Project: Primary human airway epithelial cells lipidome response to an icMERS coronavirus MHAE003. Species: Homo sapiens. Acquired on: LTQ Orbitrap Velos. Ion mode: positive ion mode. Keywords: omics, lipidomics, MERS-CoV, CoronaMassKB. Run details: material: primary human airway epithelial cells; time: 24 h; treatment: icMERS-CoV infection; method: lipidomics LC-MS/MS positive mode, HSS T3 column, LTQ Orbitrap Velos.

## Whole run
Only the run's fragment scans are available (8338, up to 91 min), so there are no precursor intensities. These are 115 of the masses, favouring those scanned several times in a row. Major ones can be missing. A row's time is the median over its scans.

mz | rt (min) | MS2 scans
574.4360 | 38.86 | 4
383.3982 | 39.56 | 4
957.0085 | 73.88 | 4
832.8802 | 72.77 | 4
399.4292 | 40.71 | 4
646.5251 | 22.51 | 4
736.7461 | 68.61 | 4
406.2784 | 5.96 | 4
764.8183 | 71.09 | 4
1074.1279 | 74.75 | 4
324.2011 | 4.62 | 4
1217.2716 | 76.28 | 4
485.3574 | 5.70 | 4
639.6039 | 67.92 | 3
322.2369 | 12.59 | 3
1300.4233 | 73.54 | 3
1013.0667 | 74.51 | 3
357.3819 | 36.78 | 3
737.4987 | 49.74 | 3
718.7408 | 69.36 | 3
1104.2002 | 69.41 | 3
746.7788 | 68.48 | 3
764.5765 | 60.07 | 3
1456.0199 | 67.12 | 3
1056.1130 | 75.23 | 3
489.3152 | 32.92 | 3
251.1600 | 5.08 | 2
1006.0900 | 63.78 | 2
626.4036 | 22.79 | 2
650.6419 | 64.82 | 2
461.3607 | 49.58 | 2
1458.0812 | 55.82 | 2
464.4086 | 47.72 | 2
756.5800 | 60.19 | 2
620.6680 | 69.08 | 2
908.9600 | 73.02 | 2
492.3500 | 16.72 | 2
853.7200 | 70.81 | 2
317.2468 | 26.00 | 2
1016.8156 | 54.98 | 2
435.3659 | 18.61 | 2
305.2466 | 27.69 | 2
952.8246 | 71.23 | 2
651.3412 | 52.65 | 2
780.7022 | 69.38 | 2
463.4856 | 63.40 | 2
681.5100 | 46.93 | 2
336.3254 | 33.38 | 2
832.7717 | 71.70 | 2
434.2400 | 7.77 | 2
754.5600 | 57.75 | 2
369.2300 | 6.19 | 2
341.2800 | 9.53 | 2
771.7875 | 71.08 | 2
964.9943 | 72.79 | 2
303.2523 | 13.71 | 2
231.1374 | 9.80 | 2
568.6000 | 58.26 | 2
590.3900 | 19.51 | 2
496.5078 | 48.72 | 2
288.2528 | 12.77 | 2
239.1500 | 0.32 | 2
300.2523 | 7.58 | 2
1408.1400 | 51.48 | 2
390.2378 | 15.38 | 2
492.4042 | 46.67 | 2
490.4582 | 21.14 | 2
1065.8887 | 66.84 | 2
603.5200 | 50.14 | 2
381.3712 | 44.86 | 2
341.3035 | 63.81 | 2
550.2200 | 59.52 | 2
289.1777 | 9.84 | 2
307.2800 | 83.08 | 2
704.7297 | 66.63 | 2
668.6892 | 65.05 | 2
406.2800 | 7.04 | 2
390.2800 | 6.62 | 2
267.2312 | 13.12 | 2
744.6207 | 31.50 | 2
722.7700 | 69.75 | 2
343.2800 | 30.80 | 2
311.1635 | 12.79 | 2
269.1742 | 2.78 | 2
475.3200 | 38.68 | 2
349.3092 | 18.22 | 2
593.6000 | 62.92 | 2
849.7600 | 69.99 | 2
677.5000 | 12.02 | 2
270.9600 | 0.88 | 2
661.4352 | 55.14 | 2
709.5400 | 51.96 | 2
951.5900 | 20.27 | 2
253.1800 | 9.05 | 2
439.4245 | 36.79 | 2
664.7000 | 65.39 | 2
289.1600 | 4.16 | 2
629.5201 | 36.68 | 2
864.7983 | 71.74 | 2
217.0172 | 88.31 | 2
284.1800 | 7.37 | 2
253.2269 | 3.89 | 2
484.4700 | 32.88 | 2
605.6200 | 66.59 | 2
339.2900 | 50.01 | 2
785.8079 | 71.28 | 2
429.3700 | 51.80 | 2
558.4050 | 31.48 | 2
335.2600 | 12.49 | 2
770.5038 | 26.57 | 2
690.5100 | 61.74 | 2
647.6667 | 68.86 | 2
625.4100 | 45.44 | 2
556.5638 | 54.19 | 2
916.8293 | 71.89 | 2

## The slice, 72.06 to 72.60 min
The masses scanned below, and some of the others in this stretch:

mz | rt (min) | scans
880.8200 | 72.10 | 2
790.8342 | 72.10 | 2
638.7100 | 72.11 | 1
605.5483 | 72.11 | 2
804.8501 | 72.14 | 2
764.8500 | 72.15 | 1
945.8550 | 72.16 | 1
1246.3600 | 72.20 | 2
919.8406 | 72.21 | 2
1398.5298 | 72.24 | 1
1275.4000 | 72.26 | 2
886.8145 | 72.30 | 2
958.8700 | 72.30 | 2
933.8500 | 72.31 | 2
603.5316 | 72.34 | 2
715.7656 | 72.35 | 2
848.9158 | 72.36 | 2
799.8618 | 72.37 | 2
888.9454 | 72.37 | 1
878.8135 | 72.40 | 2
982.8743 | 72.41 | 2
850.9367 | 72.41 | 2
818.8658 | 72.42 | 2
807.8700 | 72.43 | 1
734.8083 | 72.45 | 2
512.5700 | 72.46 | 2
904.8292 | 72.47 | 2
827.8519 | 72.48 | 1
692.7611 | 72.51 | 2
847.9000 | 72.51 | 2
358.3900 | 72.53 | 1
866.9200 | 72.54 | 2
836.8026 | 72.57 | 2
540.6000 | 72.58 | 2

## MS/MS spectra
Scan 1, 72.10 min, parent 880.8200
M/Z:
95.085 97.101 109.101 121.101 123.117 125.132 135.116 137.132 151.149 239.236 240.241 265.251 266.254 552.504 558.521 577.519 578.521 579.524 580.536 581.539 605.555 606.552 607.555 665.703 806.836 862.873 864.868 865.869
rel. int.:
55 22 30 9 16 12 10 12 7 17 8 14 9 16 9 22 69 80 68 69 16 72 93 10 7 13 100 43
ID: Fragments with one fitting formula: 151.149 C11H19+, 135.116 C10H15+, 125.132 C9H17+, 123.117 C9H15+, 121.101 C9H13+, 109.101 C8H13+, 97.101 C7H13+, 95.085 C7H11+.

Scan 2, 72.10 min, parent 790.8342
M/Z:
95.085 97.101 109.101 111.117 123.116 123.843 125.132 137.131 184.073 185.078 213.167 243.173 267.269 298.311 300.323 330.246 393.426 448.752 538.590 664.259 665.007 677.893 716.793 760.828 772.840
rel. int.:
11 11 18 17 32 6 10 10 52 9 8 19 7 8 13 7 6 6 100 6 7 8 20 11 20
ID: Losses from the precursor: CH2O to 760.828. Fragments with one fitting formula: 125.132 C9H17+, 123.116 C9H15+, 111.117 C8H15+, 109.101 C8H13+, 97.101 C7H13+, 95.085 C7H11+.

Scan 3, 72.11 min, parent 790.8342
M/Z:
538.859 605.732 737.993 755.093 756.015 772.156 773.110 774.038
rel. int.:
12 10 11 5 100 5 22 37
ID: Best ion formula, uncertain: C53H108NO2+. This scan alone may not settle the call. Much of the strong signal is not assigned to this ion.

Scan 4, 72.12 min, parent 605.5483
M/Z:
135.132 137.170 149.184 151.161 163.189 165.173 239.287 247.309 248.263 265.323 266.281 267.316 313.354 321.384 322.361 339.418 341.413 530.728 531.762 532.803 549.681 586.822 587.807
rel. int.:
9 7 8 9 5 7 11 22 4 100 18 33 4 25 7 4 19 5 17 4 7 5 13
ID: Composition C39H73O4+; not identified further. This scan alone may not settle the call.

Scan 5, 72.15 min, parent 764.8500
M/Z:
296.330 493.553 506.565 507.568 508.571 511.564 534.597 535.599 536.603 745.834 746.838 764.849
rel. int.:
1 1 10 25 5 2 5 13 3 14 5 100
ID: Best ion formula, uncertain: C52H108NO+. The selected precursor is its M+2 isotope peak.

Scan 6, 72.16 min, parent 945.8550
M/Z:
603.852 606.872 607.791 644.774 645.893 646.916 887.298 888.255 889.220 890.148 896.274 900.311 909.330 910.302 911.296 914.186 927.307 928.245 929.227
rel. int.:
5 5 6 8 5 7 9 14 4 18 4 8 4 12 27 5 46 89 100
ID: Best ion formula, uncertain: C59H113N2O6+. Another ion of the same compound would help confirm this. Much of the strong signal is not assigned to this ion.

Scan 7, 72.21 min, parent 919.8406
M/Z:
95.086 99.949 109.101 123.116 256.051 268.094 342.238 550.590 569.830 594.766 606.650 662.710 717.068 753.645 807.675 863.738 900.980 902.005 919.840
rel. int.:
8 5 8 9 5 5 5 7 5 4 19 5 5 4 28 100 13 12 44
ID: Fragments with one fitting formula: 123.116 C9H15+, 109.101 C8H13+, 95.086 C7H11+.

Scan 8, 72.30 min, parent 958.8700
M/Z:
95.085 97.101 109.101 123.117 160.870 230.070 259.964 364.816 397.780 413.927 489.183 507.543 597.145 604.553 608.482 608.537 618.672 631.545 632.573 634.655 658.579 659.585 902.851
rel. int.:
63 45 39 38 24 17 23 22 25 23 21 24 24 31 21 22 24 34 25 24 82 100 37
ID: Fragments with one fitting formula: 123.117 C9H15+, 109.101 C8H13+, 97.101 C7H13+, 95.085 C7H11+.

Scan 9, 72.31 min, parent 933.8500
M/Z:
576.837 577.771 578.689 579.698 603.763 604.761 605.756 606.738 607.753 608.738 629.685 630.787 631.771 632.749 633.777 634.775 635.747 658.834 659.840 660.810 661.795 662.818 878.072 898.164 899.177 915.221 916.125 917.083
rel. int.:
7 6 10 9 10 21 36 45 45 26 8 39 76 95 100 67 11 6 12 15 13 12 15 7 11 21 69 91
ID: Best ion formula, uncertain: C58H113N2O6+. This scan alone may not settle the call.

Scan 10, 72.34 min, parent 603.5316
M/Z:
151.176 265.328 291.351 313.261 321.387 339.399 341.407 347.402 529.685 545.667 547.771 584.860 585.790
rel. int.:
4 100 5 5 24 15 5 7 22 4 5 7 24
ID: Composition C39H71O4+; not identified further. This scan alone may not settle the call.

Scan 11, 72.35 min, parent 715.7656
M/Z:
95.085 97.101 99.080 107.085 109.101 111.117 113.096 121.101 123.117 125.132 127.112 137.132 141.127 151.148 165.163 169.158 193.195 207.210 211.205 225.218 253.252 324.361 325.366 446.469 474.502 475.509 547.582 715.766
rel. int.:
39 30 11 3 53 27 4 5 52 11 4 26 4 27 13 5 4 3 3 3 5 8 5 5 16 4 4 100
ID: Fragments with one fitting formula: 165.163 C12H21+, 151.148 C11H19+, 137.132 C10H17+, 125.132 C9H17+, 123.117 C9H15+, 121.101 C9H13+, 111.117 C8H15+, 109.101 C8H13+, 107.085 C8H11+, 97.101 C7H13+, 95.085 C7H11+. Tentative formulas, best first: C50H99O+, score 0.43.

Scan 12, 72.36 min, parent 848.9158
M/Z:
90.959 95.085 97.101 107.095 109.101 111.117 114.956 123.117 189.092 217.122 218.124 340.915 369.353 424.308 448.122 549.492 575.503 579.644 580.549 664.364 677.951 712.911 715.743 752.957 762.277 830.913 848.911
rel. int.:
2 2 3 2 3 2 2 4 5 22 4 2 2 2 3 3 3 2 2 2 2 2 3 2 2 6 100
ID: Fragments with one fitting formula: 123.117 C9H15+, 111.117 C8H15+, 109.101 C8H13+, 97.101 C7H13+, 95.085 C7H11+.

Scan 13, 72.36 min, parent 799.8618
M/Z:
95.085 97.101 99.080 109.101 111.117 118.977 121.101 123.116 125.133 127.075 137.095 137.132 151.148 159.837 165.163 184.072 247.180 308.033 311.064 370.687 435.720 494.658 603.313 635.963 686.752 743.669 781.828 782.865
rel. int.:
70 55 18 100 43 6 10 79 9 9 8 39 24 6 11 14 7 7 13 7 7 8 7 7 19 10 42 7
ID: Fragments with one fitting formula: 151.148 C11H19+, 137.132 C10H17+, 125.133 C9H17+, 123.116 C9H15+, 121.101 C9H13+, 111.117 C8H15+, 109.101 C8H13+, 97.101 C7H13+, 95.085 C7H11+.

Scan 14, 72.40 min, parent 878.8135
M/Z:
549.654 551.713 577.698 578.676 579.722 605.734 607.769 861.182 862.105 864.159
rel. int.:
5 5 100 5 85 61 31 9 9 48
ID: Composition C55H108NO6+; not identified further. This scan alone may not settle the call.

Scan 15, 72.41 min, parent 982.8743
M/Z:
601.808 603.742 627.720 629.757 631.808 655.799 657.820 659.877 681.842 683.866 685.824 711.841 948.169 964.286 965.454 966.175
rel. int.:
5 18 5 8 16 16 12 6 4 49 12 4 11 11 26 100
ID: Best ion formula, uncertain: C63H116NO6+. Much of the strong signal is not assigned to this ion.

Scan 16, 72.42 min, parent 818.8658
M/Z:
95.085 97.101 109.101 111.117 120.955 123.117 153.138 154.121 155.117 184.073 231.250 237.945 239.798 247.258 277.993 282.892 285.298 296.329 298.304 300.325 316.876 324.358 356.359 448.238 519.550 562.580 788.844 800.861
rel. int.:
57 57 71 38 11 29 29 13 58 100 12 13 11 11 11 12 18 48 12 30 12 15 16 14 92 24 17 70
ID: Fragments with one fitting formula: 153.138 C9H17N2+, 123.117 C9H15+, 111.117 C8H15+, 109.101 C8H13+, 97.101 C7H13+, 95.085 C7H11+.

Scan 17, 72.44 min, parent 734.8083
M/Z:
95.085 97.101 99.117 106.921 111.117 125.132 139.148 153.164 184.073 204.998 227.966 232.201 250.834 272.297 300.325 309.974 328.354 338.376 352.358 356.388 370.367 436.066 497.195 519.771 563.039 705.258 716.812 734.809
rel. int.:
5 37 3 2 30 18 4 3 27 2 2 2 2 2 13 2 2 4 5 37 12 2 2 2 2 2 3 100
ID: Fragments with one fitting formula: 153.164 C11H21+, 139.148 C10H19+, 125.132 C9H17+, 111.117 C8H15+, 99.117 C7H15+, 97.101 C7H13+, 95.085 C7H11+. Tentative formulas, best first: C50H104NO+, score 0.42.

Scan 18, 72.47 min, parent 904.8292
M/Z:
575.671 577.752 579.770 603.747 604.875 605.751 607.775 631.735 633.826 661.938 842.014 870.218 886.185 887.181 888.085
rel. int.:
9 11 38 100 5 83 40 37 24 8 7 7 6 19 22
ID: Best ion formula, uncertain: C57H110NO6+.

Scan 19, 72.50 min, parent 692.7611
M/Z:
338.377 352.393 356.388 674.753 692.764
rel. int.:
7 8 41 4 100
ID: Tentative formulas, best first: C47H98NO+, score 0.90. Top candidate: [M+H]+ of C47H97NO. Assuming C47H98NO+: fragments: 674.753 C47H96N+, 356.388 C23H50NO+, 352.393 C24H50N+, 338.377 C23H48N+.

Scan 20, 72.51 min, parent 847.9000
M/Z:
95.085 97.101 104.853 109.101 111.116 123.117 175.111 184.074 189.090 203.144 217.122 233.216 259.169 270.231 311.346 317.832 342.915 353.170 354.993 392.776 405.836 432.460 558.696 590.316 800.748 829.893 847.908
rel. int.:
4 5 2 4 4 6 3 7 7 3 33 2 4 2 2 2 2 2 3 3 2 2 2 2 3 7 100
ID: Losses from the precursor: H2O to 829.893. Fragments with one fitting formula: 123.117 C9H15+, 111.116 C8H15+, 109.101 C8H13+, 97.101 C7H13+, 95.085 C7H11+.

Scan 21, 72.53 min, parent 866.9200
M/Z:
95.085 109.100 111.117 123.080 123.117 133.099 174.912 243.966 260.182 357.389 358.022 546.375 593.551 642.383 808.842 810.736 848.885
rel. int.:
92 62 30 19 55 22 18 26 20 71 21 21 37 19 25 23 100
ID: Fragments with one fitting formula: 123.117 C9H15+, 111.117 C8H15+, 109.100 C8H13+, 95.085 C7H11+.

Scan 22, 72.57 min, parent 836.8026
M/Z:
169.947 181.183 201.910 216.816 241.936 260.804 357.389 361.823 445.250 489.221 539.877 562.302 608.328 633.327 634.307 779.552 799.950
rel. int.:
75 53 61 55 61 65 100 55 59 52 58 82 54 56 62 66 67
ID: Best ion formula, uncertain: C53H106NO5+. This scan alone may not settle the call.

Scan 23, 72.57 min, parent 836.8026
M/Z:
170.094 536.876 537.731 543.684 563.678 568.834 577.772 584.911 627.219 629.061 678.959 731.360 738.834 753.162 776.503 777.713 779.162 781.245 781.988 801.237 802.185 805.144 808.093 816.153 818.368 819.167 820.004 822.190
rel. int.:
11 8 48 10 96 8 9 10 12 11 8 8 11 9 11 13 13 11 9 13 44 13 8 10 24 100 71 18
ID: Best ion formula, uncertain: C53H106NO5+. This scan alone may not settle the call.

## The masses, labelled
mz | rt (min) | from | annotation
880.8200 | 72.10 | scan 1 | unassigned
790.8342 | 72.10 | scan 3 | tentatively C53H108NO2+ (the spectrum may be mixed)
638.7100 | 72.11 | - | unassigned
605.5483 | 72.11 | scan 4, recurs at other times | probably C39H73O4+ (perhaps background, or a peak's tail)
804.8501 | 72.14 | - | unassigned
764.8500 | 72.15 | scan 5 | perhaps an isotope peak of C52H108NO+
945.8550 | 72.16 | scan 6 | tentatively C59H113N2O6+ (the spectrum may be mixed)
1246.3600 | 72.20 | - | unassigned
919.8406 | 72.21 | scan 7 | unassigned
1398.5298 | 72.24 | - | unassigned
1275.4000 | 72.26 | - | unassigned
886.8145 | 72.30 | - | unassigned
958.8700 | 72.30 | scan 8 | unassigned
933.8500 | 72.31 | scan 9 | tentatively C58H113N2O6+
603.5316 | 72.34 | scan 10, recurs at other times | probably C39H71O4+ (perhaps background, or a peak's tail)
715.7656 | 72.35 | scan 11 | unassigned
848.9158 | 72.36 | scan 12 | unassigned
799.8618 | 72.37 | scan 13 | unassigned
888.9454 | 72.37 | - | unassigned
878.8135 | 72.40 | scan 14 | probably C55H108NO6+
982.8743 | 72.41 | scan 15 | tentatively C63H116NO6+ (the spectrum may be mixed)
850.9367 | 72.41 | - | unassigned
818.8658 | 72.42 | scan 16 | unassigned
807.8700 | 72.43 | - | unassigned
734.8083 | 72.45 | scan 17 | unassigned
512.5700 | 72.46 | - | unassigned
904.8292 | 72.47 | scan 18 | tentatively C57H110NO6+
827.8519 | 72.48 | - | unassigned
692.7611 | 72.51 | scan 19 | unassigned
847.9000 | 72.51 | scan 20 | unassigned
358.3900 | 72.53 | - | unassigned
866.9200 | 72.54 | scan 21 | unassigned
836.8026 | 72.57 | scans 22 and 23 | tentatively C53H106NO5+
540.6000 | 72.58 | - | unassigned